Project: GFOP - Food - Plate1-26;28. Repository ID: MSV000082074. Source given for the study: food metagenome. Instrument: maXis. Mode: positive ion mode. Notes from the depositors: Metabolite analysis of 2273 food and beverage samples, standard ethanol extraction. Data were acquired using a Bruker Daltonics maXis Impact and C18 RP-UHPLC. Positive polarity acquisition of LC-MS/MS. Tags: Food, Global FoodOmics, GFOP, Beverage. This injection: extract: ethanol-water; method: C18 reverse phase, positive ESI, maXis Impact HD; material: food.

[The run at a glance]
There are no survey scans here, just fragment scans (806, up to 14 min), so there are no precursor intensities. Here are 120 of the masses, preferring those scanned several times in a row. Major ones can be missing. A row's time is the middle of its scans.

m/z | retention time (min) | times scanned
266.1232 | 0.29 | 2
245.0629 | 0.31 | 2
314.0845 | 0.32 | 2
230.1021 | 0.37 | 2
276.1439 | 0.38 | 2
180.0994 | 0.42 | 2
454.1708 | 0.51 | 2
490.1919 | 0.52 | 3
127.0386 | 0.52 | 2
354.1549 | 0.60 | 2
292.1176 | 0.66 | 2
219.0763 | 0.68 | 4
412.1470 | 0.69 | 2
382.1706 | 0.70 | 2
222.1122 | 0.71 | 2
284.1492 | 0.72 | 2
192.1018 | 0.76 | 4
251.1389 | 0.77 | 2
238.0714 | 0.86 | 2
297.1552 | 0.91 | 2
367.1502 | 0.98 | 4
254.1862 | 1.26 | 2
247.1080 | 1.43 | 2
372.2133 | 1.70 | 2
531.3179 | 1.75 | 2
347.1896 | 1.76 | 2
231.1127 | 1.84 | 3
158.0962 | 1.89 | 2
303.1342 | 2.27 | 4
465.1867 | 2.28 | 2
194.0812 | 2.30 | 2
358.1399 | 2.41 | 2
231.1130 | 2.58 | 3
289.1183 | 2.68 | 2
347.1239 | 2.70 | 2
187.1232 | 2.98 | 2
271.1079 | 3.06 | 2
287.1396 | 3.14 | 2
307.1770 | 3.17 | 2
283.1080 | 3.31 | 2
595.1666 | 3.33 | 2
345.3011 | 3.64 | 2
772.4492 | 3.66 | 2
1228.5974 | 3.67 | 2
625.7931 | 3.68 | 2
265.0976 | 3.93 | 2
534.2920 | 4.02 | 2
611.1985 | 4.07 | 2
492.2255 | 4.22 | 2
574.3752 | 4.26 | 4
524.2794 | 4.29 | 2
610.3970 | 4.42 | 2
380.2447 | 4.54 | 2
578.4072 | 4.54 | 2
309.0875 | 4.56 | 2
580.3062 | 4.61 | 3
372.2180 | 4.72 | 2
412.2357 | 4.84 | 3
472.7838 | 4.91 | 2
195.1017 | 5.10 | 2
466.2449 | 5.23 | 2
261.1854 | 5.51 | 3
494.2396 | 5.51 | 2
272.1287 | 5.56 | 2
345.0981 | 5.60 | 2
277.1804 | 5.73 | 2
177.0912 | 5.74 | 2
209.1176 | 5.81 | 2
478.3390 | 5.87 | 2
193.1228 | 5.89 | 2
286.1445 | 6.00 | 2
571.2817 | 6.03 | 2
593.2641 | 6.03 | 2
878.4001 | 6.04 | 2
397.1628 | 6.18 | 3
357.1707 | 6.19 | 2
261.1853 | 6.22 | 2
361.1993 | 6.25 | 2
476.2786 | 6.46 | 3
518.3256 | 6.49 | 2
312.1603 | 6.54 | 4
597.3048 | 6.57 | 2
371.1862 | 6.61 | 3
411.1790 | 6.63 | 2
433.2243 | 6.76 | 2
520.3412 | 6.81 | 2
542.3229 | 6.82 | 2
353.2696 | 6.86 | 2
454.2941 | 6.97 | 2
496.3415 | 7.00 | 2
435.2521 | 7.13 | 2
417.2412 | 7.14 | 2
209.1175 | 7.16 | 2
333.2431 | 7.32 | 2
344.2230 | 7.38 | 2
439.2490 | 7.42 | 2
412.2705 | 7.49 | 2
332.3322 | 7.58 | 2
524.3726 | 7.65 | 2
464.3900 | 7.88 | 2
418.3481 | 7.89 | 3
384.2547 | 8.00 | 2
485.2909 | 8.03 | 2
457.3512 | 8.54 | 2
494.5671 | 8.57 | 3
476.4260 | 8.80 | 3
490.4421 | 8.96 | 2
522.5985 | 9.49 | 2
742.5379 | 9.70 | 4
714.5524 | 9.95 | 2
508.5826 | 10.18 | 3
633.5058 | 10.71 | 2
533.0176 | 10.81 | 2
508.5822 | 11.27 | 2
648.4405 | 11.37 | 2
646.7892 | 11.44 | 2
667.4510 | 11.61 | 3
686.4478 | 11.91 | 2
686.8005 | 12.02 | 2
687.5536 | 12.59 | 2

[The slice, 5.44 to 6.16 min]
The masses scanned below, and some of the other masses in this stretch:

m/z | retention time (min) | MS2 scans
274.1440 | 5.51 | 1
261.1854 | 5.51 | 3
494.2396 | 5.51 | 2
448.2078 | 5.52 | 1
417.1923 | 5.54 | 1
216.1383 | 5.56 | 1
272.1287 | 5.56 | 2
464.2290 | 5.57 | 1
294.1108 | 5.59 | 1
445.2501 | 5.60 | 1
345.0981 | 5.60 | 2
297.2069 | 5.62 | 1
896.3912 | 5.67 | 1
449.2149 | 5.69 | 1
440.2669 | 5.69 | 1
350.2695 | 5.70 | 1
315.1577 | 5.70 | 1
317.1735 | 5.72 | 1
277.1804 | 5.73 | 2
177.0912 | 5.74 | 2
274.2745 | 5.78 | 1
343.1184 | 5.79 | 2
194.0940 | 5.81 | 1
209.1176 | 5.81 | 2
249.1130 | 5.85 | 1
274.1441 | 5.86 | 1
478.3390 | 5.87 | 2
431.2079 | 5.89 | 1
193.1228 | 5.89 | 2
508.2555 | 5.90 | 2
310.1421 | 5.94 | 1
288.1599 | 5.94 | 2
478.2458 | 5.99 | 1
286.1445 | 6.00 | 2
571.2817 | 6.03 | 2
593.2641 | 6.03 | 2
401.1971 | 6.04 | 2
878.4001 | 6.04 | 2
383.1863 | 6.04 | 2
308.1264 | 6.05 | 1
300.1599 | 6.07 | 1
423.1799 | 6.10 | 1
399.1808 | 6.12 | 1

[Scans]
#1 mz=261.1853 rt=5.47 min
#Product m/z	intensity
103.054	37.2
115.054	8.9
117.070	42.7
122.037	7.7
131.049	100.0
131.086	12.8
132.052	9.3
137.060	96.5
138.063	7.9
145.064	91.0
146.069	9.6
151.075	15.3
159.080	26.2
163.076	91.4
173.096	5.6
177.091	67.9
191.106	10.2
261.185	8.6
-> Tentatively Paradol, CCCCCCCC(=O)CCc1ccc(O)c(OC)c1 or a related isomer (C17H26O3, [M+H-H2O]+). Likely class: Phenols.
Peak assignments: 103.054 C8H7+ loss of C9H18O2; 115.054 C9H7+ loss of C8H18O2; 117.070 C9H9+ loss of C8H16O2; 131.049 C9H7O+ loss of C8H18O; 131.086 C10H11+ loss of C7H14O2; 137.060 C8H9O2+ loss of C9H16; 145.064 C10H9O+ loss of C7H16O; 151.075 C9H11O2+ loss of C8H14; 159.080 C11H11O+ loss of C6H14O; 163.076 C10H11O2+ loss of C7H14; 173.096 C12H13O+ loss of C5H12O; 177.091 C11H13O2+ loss of C6H12; 191.106 C12H15O2+ loss of C5H10; 261.185 C17H25O2+ precursor
Ranked candidates for C17H26O3 [M+H-H2O]+: Paradol, CCCCCCCC(=O)CCc1ccc(O)c(OC)c1: 0.43; something else: 0.57

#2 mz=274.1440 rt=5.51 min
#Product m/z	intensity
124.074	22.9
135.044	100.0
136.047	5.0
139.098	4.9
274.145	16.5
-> The ion is C16H20NO3+. Likely class: Benzodioxoles. This scan alone may not settle the call.
Peak assignments: 135.044 C8H7O2+ loss of C8H13NO; 274.145 C16H20NO3+ precursor

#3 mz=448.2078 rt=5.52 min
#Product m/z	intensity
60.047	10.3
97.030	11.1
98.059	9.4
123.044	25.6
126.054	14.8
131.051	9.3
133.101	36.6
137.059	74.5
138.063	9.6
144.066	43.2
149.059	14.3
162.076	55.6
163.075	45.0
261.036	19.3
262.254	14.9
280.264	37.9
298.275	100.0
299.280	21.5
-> Fragments with one fitting formula: 162.076 C6H12NO4+, 144.066 C6H10NO3+, 133.101 C10H13+, 123.044 C7H7O2+.

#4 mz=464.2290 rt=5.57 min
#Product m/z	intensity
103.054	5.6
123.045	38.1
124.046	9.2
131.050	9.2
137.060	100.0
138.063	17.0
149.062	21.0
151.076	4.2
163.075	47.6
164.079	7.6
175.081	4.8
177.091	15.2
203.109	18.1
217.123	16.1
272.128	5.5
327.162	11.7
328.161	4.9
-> Tentatively COc1cc(CCC(CC(CCc2ccc(O)c(O)c2)OC(C)=O)OC(C)=O)ccc1O or a related isomer (C24H30O8, [M+NH4]+). Likely class: Diarylheptanoids.
Peak assignments: 103.054 C8H7+; 123.045 C7H7O2+; 137.060 C8H9O2+; 151.076 C9H11O2+; 163.075 C10H11O2+; 177.091 C11H13O2+; 217.123 C14H17O2+; 272.128 C16H18NO3+ loss of C8H16O5; 327.162 C23H21NO+•
Ranked candidates for C24H30O8 [M+NH4]+: COc1cc(CCC(CC(CCc2ccc(O)c(O)c2)OC(C)=O)OC(C)=O)ccc1O: 0.28; something else: 0.72

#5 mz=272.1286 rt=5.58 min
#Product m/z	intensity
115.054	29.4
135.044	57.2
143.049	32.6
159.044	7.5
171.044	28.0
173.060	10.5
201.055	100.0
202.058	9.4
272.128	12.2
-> C16H17NO3, seen as [M+H]+. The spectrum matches Piperyline, O=C(C=CC=Cc1ccc2c(c1)OCO2)N1CCCC1 (MSI level 2). Belongs to Benzodioxoles.
Peak assignments: 115.054 C9H7+ loss of C7H11NO3; 135.044 C8H7O2+ loss of C8H11NO; 143.049 C10H7O+ loss of C6H11NO2; 159.044 C10H7O2+ loss of C6H11NO; 171.044 C11H7O2+ loss of C5H11NO; 173.060 C11H9O2+ from *C=CC=Cc1ccc2c(c1)OCO2; 201.055 C12H9O3+ from *C(=O)C=CC=Cc1ccc2c(c1)OCO2; 272.128 C16H18NO3+ precursor

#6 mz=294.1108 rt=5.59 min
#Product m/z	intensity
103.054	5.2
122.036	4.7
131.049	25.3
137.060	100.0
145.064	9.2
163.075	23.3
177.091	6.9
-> Comes out with scan 5, and together they fit one molecule, C16H17NO3, as [M+H]+ there and [M+Na]+ here. Likely Piperyline, O=C(C=CC=Cc1ccc2c(c1)OCO2)N1CCCC1 (C16H17NO3, [M+Na]+). Likely class: Benzodioxoles. Another ion of the same compound would help confirm this.
Peak assignments: 103.054 C8H7+ loss of C8H10NNaO3; 131.049 C9H7O+ loss of C7H10NNaO2; 137.060 C8H9O2+ loss of C8H8NNaO; 145.064 C10H9O+ loss of C6H8NNaO2; 163.075 C10H11O2+ loss of C6H6NNaO; 177.091 C11H13O2+ loss of C5H4NNaO

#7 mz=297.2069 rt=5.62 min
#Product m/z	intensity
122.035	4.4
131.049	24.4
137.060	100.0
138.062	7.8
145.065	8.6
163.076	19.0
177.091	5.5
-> Tentatively [6]-Gingerdiol, CCCCCC(O)CC(O)CCc1ccc(O)c(OC)c1 or a related isomer (C17H28O4, [M+H]+). Likely class: Phenols.
Peak assignments: 131.049 C9H7O+; 137.060 C8H9O2+ loss of C9H20O2; 145.065 C10H9O+; 163.076 C10H11O2+

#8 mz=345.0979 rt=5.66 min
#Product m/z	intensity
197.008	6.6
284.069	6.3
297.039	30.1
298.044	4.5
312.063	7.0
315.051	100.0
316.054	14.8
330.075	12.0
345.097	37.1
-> Tentatively Tenaxin I, COc1c(OC)c(O)c2c(=O)cc(-c3ccccc3O)oc2c1OC or a related isomer (C18H16O7, [M+H]+). Likely class: Flavonoids.
Peak assignments: 197.008 C8H5O6+ loss of C10H12O; 297.039 C16H9O6+; 315.051 C16H11O7+ loss of C2H6; 345.097 C18H17O7+ precursor

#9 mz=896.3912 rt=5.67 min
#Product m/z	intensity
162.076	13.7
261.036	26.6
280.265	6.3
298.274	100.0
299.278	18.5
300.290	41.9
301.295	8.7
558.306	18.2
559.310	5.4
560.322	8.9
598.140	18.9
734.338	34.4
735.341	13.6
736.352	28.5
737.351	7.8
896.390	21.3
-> Mass differences fit C6H10O5 to 734.338. Fragments with one fitting formula: 162.076 C6H12NO4+.

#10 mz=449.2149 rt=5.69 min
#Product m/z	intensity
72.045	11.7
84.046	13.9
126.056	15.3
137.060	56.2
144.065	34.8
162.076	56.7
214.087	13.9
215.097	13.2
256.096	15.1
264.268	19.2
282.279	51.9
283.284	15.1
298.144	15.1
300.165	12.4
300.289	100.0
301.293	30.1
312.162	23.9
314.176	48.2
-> Fragments with one fitting formula: 162.076 C6H12NO4+, 144.065 C6H10NO3+.

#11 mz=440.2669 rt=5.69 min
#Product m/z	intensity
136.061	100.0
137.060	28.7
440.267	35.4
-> C24H34N5O3+; most likely C24H33N5O3 as [M+H]+. No structure assigned. Likely class: Imidazopyrimidines.
Peak assignments: 136.061 C5H6N5+; 137.060 C8H9O2+; 440.267 C24H34N5O3+ precursor
Ranked candidates for C24H33N5O3 [M+H]+: CCCCCCCC(CC(=O)CCc1ccc(O)c(OC)c1)n1cnc2c(N)ncnc21: 0.12; something else: 0.88

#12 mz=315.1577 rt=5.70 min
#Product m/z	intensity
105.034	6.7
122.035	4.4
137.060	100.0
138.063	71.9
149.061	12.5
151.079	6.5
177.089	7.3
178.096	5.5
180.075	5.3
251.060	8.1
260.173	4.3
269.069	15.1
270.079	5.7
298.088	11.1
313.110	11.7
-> C17H24NaO4+; most likely C17H24O4 as [M+Na]+. No structure assigned.
Peak assignments: 105.034 C7H5O+; 137.060 C8H9O2+ loss of C9H15NaO2; 149.061 C9H9O2+ loss of C8H15NaO2; 177.089 C9H14NaO2+ loss of C8H10O2

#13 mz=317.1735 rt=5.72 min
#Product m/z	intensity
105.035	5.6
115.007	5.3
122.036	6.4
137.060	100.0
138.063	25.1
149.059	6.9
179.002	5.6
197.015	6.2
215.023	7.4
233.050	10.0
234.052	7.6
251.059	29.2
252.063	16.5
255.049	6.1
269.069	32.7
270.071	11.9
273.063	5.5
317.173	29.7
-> Probably not a sample metabolite as such: calcium adduct ion, CaC11H30N2O4Na+.

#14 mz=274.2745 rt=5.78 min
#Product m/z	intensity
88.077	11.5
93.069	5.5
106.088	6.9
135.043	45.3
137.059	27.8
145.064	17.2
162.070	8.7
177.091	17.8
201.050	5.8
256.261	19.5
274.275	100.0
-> The ion is C16H36NO2+. This scan alone may not settle the call.

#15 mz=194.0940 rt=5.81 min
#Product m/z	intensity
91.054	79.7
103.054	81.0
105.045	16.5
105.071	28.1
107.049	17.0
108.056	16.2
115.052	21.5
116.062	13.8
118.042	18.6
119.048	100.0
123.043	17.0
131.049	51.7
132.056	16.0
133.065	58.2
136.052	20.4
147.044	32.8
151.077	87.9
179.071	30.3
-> Fragments with one fitting formula: 132.056 C7H6N3+, 105.045 C6H5N2+, 103.054 C8H7+, 91.054 C7H7+. Often a marker: 91.054 (benzyl or tropylium); isomers are possible.

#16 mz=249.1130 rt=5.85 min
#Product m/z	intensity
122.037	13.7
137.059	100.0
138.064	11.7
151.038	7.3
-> C14H17O4+; most likely C14H16O4 as [M+H]+. No structure assigned.
Peak assignments: 122.037 C7H6O2+•; 137.059 C8H9O2+ loss of C6H8O2
Ranked candidates for C14H16O4 [M+H]+: 7-(4-hydroxy-3-methoxyphenyl)hept-1-ene-3,5-dione, C=CC(=O)CC(=O)CCc1ccc(O)c(OC)c1: 0.15; something else: 0.85

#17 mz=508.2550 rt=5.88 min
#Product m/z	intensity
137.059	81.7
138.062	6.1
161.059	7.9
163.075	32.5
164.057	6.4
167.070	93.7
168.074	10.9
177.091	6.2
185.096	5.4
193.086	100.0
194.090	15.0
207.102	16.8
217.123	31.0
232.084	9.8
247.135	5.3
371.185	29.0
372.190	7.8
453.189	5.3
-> Tentatively COc1cc(CCC(CC(CCc2cc(OC)c(O)c(OC)c2)OC(C)=O)OC(C)=O)ccc1O (C26H34O9, [M+NH4]+). Likely class: Diarylheptanoids.
Peak assignments: 137.059 C8H9O2+; 161.059 C10H9O2+; 163.075 C10H11O2+; 167.070 C9H11O3+; 177.091 C11H13O2+; 185.096 C13H13O+; 193.086 C11H13O3+; 207.102 C12H15O3+; 371.185 C22H27O5+ loss of C4H11NO4
Ranked candidates for C26H34O9 [M+NH4]+: COc1cc(CCC(CC(CCc2cc(OC)c(O)c(OC)c2)OC(C)=O)OC(C)=O)ccc1O: 0.55; something else: 0.45

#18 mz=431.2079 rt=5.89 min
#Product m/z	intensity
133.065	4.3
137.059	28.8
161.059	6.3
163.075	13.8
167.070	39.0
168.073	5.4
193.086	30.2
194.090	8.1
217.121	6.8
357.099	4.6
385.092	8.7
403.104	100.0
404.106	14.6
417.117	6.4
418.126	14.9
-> Ion formula probably C24H31O7+. Much of the strong signal is not assigned to this ion.

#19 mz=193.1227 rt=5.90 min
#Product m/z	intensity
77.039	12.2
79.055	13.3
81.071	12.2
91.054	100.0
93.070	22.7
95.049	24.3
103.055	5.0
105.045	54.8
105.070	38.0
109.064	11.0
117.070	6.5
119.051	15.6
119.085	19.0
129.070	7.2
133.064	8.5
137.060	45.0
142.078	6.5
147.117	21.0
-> Tentatively Senkyunolide A, CCCCC1OC(=O)C2=C1CCC=C2 (C12H16O2, [M+H]+).
Peak assignments: 77.039 C6H5+ loss of C6H12O2; 79.055 C6H7+ loss of C6H10O2; 81.071 C6H9+ loss of C6H8O2; 91.054 C7H7+ loss of C5H10O2; 93.070 C7H9+ loss of C5H8O2; 95.049 C6H7O+ loss of C6H10O; 103.055 C8H7+ loss of C4H10O2; 105.070 C8H9+ loss of C4H8O2; 109.064 C7H9O+ loss of C5H8O; 117.070 C9H9+ loss of C3H8O2; 119.085 C9H11+ loss of C3H6O2; 129.070 C10H9+; 133.064 C9H9O+ loss of C3H8O; 137.060 C8H9O2+ loss of C4H8; 147.117 C11H15+ loss of CH2O2
Ranked candidates for C12H16O2 [M+H]+: Senkyunolide A, CCCCC1OC(=O)C2=C1CCC=C2: 0.57; 3-butan-2-yl-4,5-dihydro-3H-2-benzofuran-1-one, CCC(C)C1OC(=O)C2=C1CCC=C2: 0.05; something else: 0.38

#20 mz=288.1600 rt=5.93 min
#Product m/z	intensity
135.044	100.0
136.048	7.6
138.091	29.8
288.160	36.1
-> [M+H]+, C17H21NO3, O=C(C=CCCc1ccc2c(c1)OCO2)N1CCCCC1, Piperanine [level 2]. Compound class: Organoheterocyclic compounds > Benzodioxoles.
Peak assignments: 135.044 C8H7O2+ methylenedioxybenzyl or methoxybenzoyl; 138.091 C8H12NO+ from *C=CC(=O)N1CCCCC1; 288.160 C17H22NO3+ precursor

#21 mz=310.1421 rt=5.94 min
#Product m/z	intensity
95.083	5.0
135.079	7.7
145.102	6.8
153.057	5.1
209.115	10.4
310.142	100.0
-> Elutes with scan 20, and the two masses fit one molecule, C17H21NO3, as [M+H]+ there and [M+Na]+ here. The ion is then C17H21NNaO3+.

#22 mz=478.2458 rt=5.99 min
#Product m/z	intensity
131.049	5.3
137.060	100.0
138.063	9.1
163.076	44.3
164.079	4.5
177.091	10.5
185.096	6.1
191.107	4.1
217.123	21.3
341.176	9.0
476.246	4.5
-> Tentatively Diacetoxy-1,7-bis-(4-hydroxy-3-methoxy-phenyl)heptane, COc1cc(CCC(CC(CCc2ccc(O)c(OC)c2)OC(C)=O)OC(C)=O)ccc1O (C25H32O8, [M+NH4]+). Likely class: Diarylheptanoids.
Peak assignments: 131.049 C9H7O+; 137.060 C8H9O2+; 163.076 C10H11O2+; 177.091 C11H13O2+; 185.096 C13H13O+; 191.107 C12H15O2+; 217.123 C14H17O2+
Ranked candidates for C25H32O8 [M+NH4]+: Diacetoxy-1,7-bis-(4-hydroxy-3-methoxy-phenyl)heptane, COc1cc(CCC(CC(CCc2ccc(O)c(OC)c2)OC(C)=O)OC(C)=O)ccc1O: 0.60; something else: 0.40

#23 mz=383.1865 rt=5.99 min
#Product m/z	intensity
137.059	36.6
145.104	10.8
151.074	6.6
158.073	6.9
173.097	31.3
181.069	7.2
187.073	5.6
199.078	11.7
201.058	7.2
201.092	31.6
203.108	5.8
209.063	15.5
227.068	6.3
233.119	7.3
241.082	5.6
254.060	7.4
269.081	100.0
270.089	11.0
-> Ion formula probably C23H27O5+.
Peak assignments: 137.059 C8H9O2+; 201.092 C13H13O2+ loss of C10H14O3; 269.081 C16H13O4+ loss of C7H14O; 270.089 C16H14O4+•

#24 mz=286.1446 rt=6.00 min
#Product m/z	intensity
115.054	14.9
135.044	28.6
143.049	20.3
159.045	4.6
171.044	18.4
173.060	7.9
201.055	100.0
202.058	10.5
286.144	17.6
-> C17H19NO3, seen as [M+H]+. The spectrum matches Piperine, O=C(C=CC=Cc1ccc2c(c1)OCO2)N1CCCCC1 (MSI level 2). Class: Alkaloids and derivatives.
Peak assignments: 115.054 C9H7+ loss of C8H13NO3; 135.044 C8H7O2+ loss of C9H13NO; 143.049 C10H7O+ loss of C7H13NO2; 159.045 C10H7O2+ loss of C7H13NO; 171.044 C11H7O2+ loss of C6H13NO; 173.060 C11H9O2+ from *C=CC=Cc1ccc2c(c1)OCO2; 201.055 C12H9O3+ from *C(=O)C=CC=Cc1ccc2c(c1)OCO2; 286.144 C17H20NO3+ precursor

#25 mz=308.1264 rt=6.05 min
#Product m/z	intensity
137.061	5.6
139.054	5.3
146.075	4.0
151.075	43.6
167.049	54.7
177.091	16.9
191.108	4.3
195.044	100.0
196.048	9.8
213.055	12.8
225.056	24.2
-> Comes out with scan 24, and together they fit one molecule, C17H19NO3, as [M+H]+ there and [M+Na]+ here. Likely Piperine, O=C(C=CC=Cc1ccc2c(c1)OCO2)N1CCCCC1 (C17H19NO3, [M+Na]+). Likely class: Benzodioxoles. Another ion of the same compound would help confirm this.
Peak assignments: 139.054 C11H7+ loss of C6H12NNaO3; 151.075 C9H11O2+ loss of C8H8NNaO; 167.049 C12H7O+ loss of C5H12NNaO2; 177.091 C11H13O2+ loss of C6H6NNaO; 191.108 C12H15O2+ loss of C5H4NNaO; 195.044 C13H7O2+; 213.055 C13H9O3+ loss of C4H10NNa; 225.056 C14H9O3+

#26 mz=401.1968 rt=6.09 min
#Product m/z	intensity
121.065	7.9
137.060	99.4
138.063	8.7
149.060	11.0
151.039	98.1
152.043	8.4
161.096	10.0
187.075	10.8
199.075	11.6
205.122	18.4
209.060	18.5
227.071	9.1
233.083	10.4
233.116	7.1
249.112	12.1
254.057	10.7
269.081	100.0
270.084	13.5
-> C23H29O6+; most likely C23H28O6 as [M+H]+. No structure assigned.
Peak assignments: 121.065 C8H9O+; 137.060 C8H9O2+; 149.060 C9H9O2+; 151.039 C8H7O3+; 161.096 C11H13O+; 187.075 C12H11O2+; 199.075 C13H11O2+; 205.122 C13H17O2+ loss of C10H12O4; 209.060 C14H9O2+ loss of C9H20O4; 227.071 C14H11O3+ loss of C9H18O3; 233.116 C14H17O3+ loss of C9H12O3; 249.112 C14H17O4+ loss of C9H12O2; 254.057 C15H10O4+•; 269.081 C16H13O4+ loss of C7H16O2

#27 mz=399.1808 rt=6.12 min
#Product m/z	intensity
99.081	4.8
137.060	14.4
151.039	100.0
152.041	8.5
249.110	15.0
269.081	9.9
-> C23H27O6+; most likely C23H26O6 as [M+H]+. No structure assigned.
Peak assignments: 99.081 C6H11O+; 137.060 C8H9O2+; 151.039 C8H7O3+; 269.081 C16H13O4+ loss of C7H14O2

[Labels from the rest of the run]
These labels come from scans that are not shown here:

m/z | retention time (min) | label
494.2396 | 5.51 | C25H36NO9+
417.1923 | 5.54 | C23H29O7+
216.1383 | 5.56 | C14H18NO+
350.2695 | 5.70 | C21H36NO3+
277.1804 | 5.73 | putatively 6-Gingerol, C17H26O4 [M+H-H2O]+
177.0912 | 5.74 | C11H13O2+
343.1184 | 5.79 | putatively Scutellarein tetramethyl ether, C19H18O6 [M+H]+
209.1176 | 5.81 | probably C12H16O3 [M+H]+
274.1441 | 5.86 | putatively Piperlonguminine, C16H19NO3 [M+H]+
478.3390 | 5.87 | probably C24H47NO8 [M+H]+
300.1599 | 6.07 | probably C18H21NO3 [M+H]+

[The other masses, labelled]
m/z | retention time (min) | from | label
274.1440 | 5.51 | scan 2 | probably C16H20NO3+
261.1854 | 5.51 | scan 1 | tentatively Paradol or an isomer, C17H26O3 [M+H-H2O]+
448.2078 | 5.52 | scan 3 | unassigned
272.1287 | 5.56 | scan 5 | putatively Piperyline, C16H17NO3 [M+H]+
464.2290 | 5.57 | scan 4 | tentatively COc1cc(CCC(CC(CCc2ccc(O)c(O)c2)OC(C)=O)OC(C)=O)ccc1O or an isomer, C24H30O8 [M+NH4]+
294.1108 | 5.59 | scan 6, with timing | probably [M+Na]+ of the molecule that gives 272.1287 (putatively Piperyline)
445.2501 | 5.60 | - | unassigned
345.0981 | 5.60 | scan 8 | tentatively Tenaxin I or an isomer, C18H16O7 [M+H]+
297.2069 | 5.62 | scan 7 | tentatively [6]-Gingerdiol or an isomer, C17H28O4 [M+H]+
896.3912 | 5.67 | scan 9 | unassigned
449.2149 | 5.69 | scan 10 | unassigned
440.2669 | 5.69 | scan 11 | probably C24H33N5O3 [M+H]+
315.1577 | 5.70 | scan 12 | probably C17H24O4 [M+Na]+
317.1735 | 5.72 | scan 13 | probably a calcium adduct ion
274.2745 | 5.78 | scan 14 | probably C16H36NO2+
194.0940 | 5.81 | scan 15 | unassigned
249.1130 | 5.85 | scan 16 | probably C14H16O4 [M+H]+
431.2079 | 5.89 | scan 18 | tentatively C24H31O7+ (the spectrum may be mixed)
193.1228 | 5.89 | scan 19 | tentatively Senkyunolide A, C12H16O2 [M+H]+
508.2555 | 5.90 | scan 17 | tentatively COc1cc(CCC(CC(CCc2cc(OC)c(O)c(OC)c2)OC(C)=O)OC(C)=O)ccc1O, C26H34O9 [M+NH4]+
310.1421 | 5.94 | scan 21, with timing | probably [M+Na]+ of the molecule that gives 288.1599 (putatively Piperanine)
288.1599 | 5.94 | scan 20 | putatively Piperanine, C17H21NO3 [M+H]+
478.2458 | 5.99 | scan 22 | tentatively Diacetoxy-1,7-bis-(4-hydroxy-3-methoxy-phenyl)heptane, C25H32O8 [M+NH4]+
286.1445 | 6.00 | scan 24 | putatively Piperine, C17H19NO3 [M+H]+
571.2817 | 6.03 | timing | probably [2M+H]+ of the molecule that gives 286.1445 (putatively Piperine)
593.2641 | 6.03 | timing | probably [2M+Na]+ of the molecule that gives 286.1445 (putatively Piperine)
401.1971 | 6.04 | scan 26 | probably C23H28O6 [M+H]+
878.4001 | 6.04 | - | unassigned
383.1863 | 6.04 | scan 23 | tentatively C23H27O5+
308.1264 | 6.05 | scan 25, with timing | probably [M+Na]+ of the molecule that gives 286.1445 (putatively Piperine)
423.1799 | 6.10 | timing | probably [M+Na]+ of the molecule that gives 401.1971 (C23H28O6)
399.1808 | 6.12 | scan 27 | probably C23H26O6 [M+H]+

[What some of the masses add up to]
- At 5.56 min, 2 masses probably come from one molecule, putatively Piperyline (C16H17NO3): 272.1287 [M+H]+ and 294.1108 [M+Na]+.
- At 5.94 min, 2 masses probably come from one molecule, putatively Piperanine (C17H21NO3): 288.1599 [M+H]+ and 310.1421 [M+Na]+.
- At 6.00 min, 4 masses probably come from one molecule, putatively Piperine (C17H19NO3): 286.1445 [M+H]+, 308.1264 [M+Na]+, 571.2817 [2M+H]+ and 593.2641 [2M+Na]+.
- At 6.04 min, 2 masses probably come from one molecule, C23H28O6: 401.1971 [M+H]+ and 423.1799 [M+Na]+.